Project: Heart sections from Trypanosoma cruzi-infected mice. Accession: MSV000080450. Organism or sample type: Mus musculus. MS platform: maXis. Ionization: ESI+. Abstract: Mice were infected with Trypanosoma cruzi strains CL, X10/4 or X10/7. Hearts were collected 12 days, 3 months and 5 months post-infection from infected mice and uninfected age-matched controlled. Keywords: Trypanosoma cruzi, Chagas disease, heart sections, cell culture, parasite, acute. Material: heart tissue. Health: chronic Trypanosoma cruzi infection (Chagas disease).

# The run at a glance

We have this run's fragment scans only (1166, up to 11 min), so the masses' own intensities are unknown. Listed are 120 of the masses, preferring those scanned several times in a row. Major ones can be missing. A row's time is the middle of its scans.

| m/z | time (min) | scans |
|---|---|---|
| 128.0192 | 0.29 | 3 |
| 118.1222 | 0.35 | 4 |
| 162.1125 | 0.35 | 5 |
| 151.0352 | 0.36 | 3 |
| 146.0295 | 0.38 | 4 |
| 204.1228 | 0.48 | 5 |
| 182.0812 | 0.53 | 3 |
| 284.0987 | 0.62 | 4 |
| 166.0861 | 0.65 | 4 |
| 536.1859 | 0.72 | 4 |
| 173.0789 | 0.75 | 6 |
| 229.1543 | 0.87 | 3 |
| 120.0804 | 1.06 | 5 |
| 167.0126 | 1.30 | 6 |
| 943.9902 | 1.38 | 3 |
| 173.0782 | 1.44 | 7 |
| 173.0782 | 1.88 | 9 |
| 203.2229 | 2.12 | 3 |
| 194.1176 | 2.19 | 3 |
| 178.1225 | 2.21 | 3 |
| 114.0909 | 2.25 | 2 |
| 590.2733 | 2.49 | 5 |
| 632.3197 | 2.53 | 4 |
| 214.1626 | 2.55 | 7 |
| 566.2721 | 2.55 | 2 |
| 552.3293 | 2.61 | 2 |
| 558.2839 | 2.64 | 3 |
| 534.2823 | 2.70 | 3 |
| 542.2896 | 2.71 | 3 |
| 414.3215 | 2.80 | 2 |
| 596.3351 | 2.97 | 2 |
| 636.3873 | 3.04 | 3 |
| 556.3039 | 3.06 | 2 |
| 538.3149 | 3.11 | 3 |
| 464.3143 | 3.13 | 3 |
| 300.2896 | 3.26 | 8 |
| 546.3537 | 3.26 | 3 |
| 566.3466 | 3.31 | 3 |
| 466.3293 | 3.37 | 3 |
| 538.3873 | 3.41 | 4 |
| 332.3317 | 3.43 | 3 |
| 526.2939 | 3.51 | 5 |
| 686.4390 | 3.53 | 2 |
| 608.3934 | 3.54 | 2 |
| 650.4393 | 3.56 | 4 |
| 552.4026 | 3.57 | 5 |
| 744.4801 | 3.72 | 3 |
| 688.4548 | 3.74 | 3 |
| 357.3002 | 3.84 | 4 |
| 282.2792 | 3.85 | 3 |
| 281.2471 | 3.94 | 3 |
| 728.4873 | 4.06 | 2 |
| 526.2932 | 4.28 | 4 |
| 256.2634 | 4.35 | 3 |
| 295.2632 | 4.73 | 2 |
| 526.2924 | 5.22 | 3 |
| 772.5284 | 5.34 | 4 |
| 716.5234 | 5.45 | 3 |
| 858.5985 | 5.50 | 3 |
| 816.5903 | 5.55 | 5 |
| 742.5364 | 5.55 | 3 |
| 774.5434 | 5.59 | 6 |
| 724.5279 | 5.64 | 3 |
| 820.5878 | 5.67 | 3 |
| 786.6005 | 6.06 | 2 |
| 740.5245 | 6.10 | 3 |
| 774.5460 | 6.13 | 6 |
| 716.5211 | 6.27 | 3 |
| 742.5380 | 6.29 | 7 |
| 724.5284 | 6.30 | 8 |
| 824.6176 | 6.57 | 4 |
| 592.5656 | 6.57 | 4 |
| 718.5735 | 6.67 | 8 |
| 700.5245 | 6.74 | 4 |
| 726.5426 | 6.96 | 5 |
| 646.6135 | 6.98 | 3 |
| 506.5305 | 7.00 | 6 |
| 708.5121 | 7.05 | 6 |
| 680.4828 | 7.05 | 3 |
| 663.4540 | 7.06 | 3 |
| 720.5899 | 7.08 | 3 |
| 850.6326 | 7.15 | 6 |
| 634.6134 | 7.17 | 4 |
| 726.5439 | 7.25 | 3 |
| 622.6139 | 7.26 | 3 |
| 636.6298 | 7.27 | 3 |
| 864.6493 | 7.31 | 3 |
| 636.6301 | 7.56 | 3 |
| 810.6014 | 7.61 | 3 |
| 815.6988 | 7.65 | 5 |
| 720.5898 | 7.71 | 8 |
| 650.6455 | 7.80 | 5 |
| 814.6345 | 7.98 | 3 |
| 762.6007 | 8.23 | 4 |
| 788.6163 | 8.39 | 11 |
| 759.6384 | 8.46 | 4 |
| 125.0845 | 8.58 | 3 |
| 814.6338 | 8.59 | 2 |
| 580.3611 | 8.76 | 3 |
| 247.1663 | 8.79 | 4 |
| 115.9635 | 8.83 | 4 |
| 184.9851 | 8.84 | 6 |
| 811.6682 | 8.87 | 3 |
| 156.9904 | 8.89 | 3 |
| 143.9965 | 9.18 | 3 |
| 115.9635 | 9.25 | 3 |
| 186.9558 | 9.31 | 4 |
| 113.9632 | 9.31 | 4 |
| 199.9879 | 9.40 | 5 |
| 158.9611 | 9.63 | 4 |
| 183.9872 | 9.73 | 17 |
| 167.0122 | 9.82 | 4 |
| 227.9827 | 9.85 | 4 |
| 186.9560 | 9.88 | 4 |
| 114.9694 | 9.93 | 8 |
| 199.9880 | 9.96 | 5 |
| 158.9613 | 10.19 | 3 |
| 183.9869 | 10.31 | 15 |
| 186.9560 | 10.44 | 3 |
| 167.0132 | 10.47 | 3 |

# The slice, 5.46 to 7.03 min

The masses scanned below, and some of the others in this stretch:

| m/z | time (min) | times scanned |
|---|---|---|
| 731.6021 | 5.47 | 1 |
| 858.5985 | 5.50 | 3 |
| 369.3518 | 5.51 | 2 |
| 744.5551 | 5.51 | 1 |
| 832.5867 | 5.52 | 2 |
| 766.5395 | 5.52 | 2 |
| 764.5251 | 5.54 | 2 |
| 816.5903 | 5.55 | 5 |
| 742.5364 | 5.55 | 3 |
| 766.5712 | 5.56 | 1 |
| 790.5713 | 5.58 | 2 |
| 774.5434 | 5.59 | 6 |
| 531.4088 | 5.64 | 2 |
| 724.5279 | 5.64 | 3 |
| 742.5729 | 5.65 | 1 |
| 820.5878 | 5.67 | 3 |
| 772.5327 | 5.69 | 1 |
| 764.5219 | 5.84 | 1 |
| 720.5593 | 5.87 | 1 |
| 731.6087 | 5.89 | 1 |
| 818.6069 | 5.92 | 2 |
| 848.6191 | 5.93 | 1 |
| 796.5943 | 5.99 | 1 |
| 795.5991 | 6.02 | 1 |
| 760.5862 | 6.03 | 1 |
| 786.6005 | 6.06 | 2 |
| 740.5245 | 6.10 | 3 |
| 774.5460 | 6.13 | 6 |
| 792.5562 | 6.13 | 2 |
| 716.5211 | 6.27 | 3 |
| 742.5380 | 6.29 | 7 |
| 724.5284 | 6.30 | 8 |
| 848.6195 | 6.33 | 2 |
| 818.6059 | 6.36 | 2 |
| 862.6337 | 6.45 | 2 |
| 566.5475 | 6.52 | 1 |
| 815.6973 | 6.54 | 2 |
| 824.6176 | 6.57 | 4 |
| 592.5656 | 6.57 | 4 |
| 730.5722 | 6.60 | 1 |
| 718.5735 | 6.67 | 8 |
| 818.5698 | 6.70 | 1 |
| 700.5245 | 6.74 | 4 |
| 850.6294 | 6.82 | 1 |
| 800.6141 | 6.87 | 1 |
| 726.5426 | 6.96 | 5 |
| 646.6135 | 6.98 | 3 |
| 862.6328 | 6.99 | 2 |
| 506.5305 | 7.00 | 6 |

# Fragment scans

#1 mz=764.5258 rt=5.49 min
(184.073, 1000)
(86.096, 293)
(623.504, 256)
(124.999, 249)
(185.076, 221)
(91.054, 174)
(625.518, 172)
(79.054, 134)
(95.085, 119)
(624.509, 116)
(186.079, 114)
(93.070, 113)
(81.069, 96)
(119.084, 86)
Tentative composition C41H76NNaO8P+. Another ion of the same compound would help confirm this.
Fragment ions: 119.084: C9H11+; 95.085: C7H11+; 93.070: C7H9+; 91.054: C7H7+; 86.096: C5H12N+; 81.069: C6H9+; 79.054: C6H7+

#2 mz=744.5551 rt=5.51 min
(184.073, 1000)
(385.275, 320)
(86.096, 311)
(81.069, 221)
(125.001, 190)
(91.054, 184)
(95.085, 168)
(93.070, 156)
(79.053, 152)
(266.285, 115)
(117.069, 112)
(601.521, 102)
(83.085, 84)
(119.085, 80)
Tentative composition C41H79NO8P+.
Fragment ions: 601.521: C39H69O4+; 266.285: C18H36N+; 119.085: C9H11+; 117.069: C9H9+; 95.085: C7H11+; 93.070: C7H9+; 91.054: C7H7+; 86.096: C5H12N+; 83.085: C6H11+; 81.069: C6H9+; 79.053: C6H7+

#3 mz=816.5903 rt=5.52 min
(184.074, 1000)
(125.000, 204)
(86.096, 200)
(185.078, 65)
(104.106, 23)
Tentative composition C46H84NNaO7P+.
Fragment ions: 86.096: C5H12N+

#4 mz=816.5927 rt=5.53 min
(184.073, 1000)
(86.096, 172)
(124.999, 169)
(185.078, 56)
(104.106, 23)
Tentative composition C46H84NNaO7P+.
Fragment ions: 86.096: C5H12N+

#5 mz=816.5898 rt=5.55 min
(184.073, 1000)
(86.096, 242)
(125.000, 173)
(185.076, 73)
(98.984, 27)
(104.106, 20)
Tentative composition C46H84NNaO7P+.
Fragment ions: 86.096: C5H12N+

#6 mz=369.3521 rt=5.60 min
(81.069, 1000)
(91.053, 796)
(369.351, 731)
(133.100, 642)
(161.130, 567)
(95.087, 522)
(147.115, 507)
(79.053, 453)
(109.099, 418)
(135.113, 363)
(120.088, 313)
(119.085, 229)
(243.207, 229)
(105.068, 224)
Ion formula C27H45+; adduct and structure open.

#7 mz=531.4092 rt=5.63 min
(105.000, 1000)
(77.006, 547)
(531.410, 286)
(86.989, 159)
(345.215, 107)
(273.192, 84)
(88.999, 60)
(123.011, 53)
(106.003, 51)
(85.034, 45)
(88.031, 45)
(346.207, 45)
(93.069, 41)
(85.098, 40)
Likely formula C30H58O5S ([M+H]+, ion C30H59O5S+). This scan alone may not settle the call.
Fragment ions: 531.410: C30H59O5S+ (precursor); 123.011: C3H7O3S+; 105.000: C3H5O2S+; 93.069: C7H9+; 86.989: C3H3OS+; 77.006: C2H5OS+
Chance of each structure for C30H58O5S [M+H]+: Didodecyl 3,3'-sulphinylbispropionate, CCCCCCCCCCCCOC(=O)CC[S+]([O-])CCC(=O)OCCCCCCCCCCCC 0.24; CCCCCCCCCCCCOC(=O)CCSCCC(=O)OCCCCCCC(O)CCCCC 0.03; none of these 0.73

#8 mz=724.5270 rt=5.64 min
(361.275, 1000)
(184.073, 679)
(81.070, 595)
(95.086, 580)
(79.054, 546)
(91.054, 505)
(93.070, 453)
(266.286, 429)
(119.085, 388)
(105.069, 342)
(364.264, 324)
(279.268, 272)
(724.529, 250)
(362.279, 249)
Ion formula C41H75NO7P+; adduct and structure open. Class: Glycerophospholipids. This scan alone may not settle the call.
Fragment ions: 724.529: C41H75NO7P+ (precursor); 364.264: C25H34NO+; 279.268: C19H35O+; 119.085: C9H11+; 105.069: C8H9+; 95.086: C7H11+; 93.070: C7H9+; 91.054: C7H7+; 81.070: C6H9+; 79.054: C6H7+

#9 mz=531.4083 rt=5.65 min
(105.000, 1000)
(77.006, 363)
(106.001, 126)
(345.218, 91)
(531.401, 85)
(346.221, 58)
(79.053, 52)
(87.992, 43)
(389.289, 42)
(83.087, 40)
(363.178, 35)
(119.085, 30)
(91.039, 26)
Likely formula C30H58O5S ([M+H]+, ion C30H59O5S+). This scan alone may not settle the call.
Fragment ions: 531.401: C30H59O5S+ (precursor); 105.000: C3H5O2S+; 79.053: C6H7+; 77.006: C2H5OS+
Chance of each structure for C30H58O5S [M+H]+: Didodecyl 3,3'-sulphinylbispropionate, CCCCCCCCCCCCOC(=O)CC[S+]([O-])CCC(=O)OCCCCCCCCCCCC 0.24; CCCCCCCCCCCCOC(=O)CCSCCC(=O)OCCCCCCC(O)CCCCC 0.03; none of these 0.73

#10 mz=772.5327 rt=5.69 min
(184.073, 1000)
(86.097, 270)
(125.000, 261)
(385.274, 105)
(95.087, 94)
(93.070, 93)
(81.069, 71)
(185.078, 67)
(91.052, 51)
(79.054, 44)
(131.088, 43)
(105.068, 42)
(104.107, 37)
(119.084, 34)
Fragments with one fitting formula: 93.070 C7H9+, 86.097 C5H12N+.

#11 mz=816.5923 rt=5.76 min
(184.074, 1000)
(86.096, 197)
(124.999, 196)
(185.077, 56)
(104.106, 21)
Tentative composition C46H84NNaO7P+. Class: Glycerophospholipids.
Fragment ions: 86.096: C5H12N+

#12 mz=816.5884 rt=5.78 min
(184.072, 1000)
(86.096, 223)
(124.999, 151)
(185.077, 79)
Tentative composition C46H84NNaO7P+. Class: Glycerophospholipids.
Fragment ions: 86.096: C5H12N+

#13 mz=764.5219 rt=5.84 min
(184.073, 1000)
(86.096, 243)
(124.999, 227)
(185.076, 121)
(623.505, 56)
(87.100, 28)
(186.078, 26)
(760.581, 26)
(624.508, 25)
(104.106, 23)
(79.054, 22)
Tentative composition C43H75NO8P+. Class: Glycerophospholipids.
Fragment ions: 623.505: C41H67O4+; 86.096: C5H12N+

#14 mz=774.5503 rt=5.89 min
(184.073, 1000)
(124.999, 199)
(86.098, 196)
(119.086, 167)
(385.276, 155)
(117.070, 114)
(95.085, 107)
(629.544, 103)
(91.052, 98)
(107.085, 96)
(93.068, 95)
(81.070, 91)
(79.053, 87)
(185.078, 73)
Likely formula C45H76NO7P ([M+H]+, ion C45H77NO7P+).
Fragment ions: 119.086: C9H11+; 117.070: C9H9+; 107.085: C8H11+; 95.085: C7H11+; 81.070: C6H9+; 79.053: C6H7+

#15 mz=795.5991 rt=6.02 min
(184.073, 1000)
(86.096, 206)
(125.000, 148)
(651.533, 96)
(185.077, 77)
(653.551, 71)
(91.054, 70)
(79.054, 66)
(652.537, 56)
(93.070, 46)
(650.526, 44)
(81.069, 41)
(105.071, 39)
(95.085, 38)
Probably SM 40:5;O3, C45H83N2O7P, as [M+H]+.
Fragment ions: 652.537: C39H75NO4P+; 650.526: C39H73NO4P+; 93.070: C7H9+; 91.054: C7H7+; 86.096: C5H12N+; 81.069: C6H9+; 79.054: C6H7+

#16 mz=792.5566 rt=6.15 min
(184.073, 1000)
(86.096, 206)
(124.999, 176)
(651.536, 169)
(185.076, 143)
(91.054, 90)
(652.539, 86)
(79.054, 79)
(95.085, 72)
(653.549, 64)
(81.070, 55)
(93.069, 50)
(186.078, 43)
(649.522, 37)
Ion formula C45H79NO8P+; adduct and structure open. Class: Glycerophospholipids. This scan alone may not settle the call.
Fragment ions: 653.549: C43H73O4+; 652.539: C39H75NO4P+; 651.536: C43H71O4+; 95.085: C7H11+; 93.069: C7H9+; 91.054: C7H7+; 86.096: C5H12N+; 81.070: C6H9+; 79.054: C6H7+

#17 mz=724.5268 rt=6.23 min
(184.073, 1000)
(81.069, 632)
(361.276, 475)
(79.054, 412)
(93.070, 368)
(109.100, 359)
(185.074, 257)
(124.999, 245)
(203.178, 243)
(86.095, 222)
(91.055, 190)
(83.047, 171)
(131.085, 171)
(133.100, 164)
Tentative composition C41H75NO7P+.
Fragment ions: 203.178: C15H23+; 133.100: C10H13+; 131.085: C10H11+; 109.100: C8H13+; 93.070: C7H9+; 91.055: C7H7+; 81.069: C6H9+; 79.054: C6H7+

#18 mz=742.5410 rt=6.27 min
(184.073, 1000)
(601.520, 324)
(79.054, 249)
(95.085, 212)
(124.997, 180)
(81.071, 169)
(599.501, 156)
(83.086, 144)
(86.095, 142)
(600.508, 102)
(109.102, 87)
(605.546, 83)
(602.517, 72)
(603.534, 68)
Tentative composition C41H77NO8P+.
Fragment ions: 605.546: C39H73O4+; 603.534: C39H71O4+; 601.520: C39H69O4+; 600.508: C35H71NO4P+; 599.501: C39H67O4+; 95.085: C7H11+; 86.095: C5H12N+; 83.086: C6H11+; 81.071: C6H9+; 79.054: C6H7+

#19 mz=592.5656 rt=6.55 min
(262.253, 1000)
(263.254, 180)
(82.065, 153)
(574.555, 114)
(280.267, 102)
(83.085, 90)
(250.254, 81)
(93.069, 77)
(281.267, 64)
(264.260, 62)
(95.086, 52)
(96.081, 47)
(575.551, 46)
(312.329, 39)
A weak lead: Cer 38:2;O2, C38H73NO3, [M+H]+.
Fragment ions: 574.555: C38H72NO2+; 262.253: C18H32N+; 96.081: C6H10N+; 95.086: C7H11+; 93.069: C7H9+; 83.085: C6H11+; 82.065: C5H8N+

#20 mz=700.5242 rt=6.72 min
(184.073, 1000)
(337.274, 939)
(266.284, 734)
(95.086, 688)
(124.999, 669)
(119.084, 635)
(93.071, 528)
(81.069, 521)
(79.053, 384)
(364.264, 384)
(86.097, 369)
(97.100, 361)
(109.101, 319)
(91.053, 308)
Tentative composition C39H75NO7P+.
Fragment ions: 364.264: C25H34NO+; 337.274: C21H37O3+; 266.284: C18H36N+; 119.084: C9H11+; 109.101: C8H13+; 97.100: C7H13+; 95.086: C7H11+; 91.053: C7H7+; 86.097: C5H12N+; 81.069: C6H9+; 79.053: C6H7+

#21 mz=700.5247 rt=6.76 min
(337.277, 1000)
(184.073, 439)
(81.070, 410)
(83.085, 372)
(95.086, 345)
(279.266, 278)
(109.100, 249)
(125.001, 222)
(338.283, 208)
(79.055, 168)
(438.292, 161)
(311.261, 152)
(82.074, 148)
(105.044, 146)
Probably PE O-34:3, C39H74NO7P, as [M+H]+.
Fragment ions: 279.266: C19H35O+; 109.100: C8H13+; 95.086: C7H11+; 83.085: C6H11+; 81.070: C6H9+

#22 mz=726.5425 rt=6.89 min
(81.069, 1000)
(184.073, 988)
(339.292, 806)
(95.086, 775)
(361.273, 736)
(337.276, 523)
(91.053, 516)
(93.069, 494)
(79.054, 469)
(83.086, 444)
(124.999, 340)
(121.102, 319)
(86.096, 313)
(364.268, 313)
Tentative composition C41H77NO7P+. This scan alone may not settle the call.
Fragment ions: 361.273: C23H37O3+; 121.102: C9H13+; 95.086: C7H11+; 93.069: C7H9+; 91.053: C7H7+; 86.096: C5H12N+; 83.086: C6H11+; 81.069: C6H9+; 79.054: C6H7+

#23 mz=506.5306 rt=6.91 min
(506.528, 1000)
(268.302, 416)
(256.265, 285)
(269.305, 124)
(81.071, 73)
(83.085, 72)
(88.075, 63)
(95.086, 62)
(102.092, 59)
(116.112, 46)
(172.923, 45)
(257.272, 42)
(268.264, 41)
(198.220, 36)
Tentative composition C34H68NO+. This scan alone may not settle the call.

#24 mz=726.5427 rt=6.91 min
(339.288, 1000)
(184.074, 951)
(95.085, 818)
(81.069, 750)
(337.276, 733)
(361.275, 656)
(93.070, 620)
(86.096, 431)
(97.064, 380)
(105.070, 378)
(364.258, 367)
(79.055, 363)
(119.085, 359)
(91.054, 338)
Tentative composition C41H77NO7P+. This scan alone may not settle the call.
Fragment ions: 364.258: C18H39NO4P+; 339.288: C21H39O3+; 119.085: C9H11+; 105.070: C8H9+; 97.064: C6H9O+; 95.085: C7H11+; 93.070: C7H9+; 91.054: C7H7+; 86.096: C5H12N+; 81.069: C6H9+; 79.055: C6H7+

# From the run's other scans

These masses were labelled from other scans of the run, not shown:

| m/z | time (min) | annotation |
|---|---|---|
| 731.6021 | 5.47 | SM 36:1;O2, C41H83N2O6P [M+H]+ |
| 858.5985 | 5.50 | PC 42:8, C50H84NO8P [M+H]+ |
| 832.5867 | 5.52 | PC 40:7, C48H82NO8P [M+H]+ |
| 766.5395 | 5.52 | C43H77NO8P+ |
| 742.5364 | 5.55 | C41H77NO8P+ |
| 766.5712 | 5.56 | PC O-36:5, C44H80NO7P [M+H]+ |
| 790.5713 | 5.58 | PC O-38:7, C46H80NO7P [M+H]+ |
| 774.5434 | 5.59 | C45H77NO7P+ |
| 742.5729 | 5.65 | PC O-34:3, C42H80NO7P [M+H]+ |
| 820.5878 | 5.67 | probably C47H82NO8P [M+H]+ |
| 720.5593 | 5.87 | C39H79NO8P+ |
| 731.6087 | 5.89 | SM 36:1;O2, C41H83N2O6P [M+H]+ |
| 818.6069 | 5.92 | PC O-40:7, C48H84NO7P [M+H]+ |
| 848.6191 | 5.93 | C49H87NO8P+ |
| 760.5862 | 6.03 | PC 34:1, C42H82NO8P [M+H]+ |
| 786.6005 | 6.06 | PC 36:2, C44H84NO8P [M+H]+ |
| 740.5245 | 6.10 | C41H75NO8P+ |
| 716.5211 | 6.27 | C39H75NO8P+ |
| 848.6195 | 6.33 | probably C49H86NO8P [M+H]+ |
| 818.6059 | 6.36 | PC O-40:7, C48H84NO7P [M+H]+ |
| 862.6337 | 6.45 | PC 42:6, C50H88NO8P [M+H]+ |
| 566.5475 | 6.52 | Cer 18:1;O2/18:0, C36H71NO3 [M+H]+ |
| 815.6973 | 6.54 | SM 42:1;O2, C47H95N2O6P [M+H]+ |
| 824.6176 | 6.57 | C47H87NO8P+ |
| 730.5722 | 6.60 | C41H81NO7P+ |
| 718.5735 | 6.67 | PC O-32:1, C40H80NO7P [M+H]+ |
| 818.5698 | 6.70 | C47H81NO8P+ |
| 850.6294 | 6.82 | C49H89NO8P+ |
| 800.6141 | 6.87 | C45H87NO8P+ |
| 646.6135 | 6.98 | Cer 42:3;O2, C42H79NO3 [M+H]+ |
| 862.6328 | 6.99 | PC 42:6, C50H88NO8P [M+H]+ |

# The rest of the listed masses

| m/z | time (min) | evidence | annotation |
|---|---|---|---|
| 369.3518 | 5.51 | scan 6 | probably C27H45+ |
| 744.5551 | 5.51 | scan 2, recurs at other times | tentatively C41H79NO8P+ (perhaps background, or a peak's tail) |
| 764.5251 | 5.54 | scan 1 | tentatively C41H76NNaO8P+ |
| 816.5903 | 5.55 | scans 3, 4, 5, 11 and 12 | tentatively C46H84NNaO7P+ |
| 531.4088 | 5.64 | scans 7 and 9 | probably C30H58O5S [M+H]+ |
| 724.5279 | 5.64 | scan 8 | probably C41H75NO7P+ |
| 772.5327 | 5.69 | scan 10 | unknown |
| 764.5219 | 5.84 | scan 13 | tentatively C43H75NO8P+ |
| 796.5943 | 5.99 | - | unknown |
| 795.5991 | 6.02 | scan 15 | likely SM 40:5;O3, C45H83N2O7P [M+H]+ |
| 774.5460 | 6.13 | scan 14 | probably C45H76NO7P [M+H]+ |
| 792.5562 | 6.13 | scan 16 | probably C45H79NO8P+ |
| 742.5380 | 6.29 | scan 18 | tentatively C41H77NO8P+ |
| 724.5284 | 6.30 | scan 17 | tentatively C41H75NO7P+ |
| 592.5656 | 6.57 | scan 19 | tentatively Cer 38:2;O2, C38H73NO3 [M+H]+ |
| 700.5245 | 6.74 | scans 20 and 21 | likely PE O-34:3, C39H74NO7P [M+H]+ |
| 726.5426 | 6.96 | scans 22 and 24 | tentatively C41H77NO7P+ |
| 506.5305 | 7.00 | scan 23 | tentatively C34H68NO+ |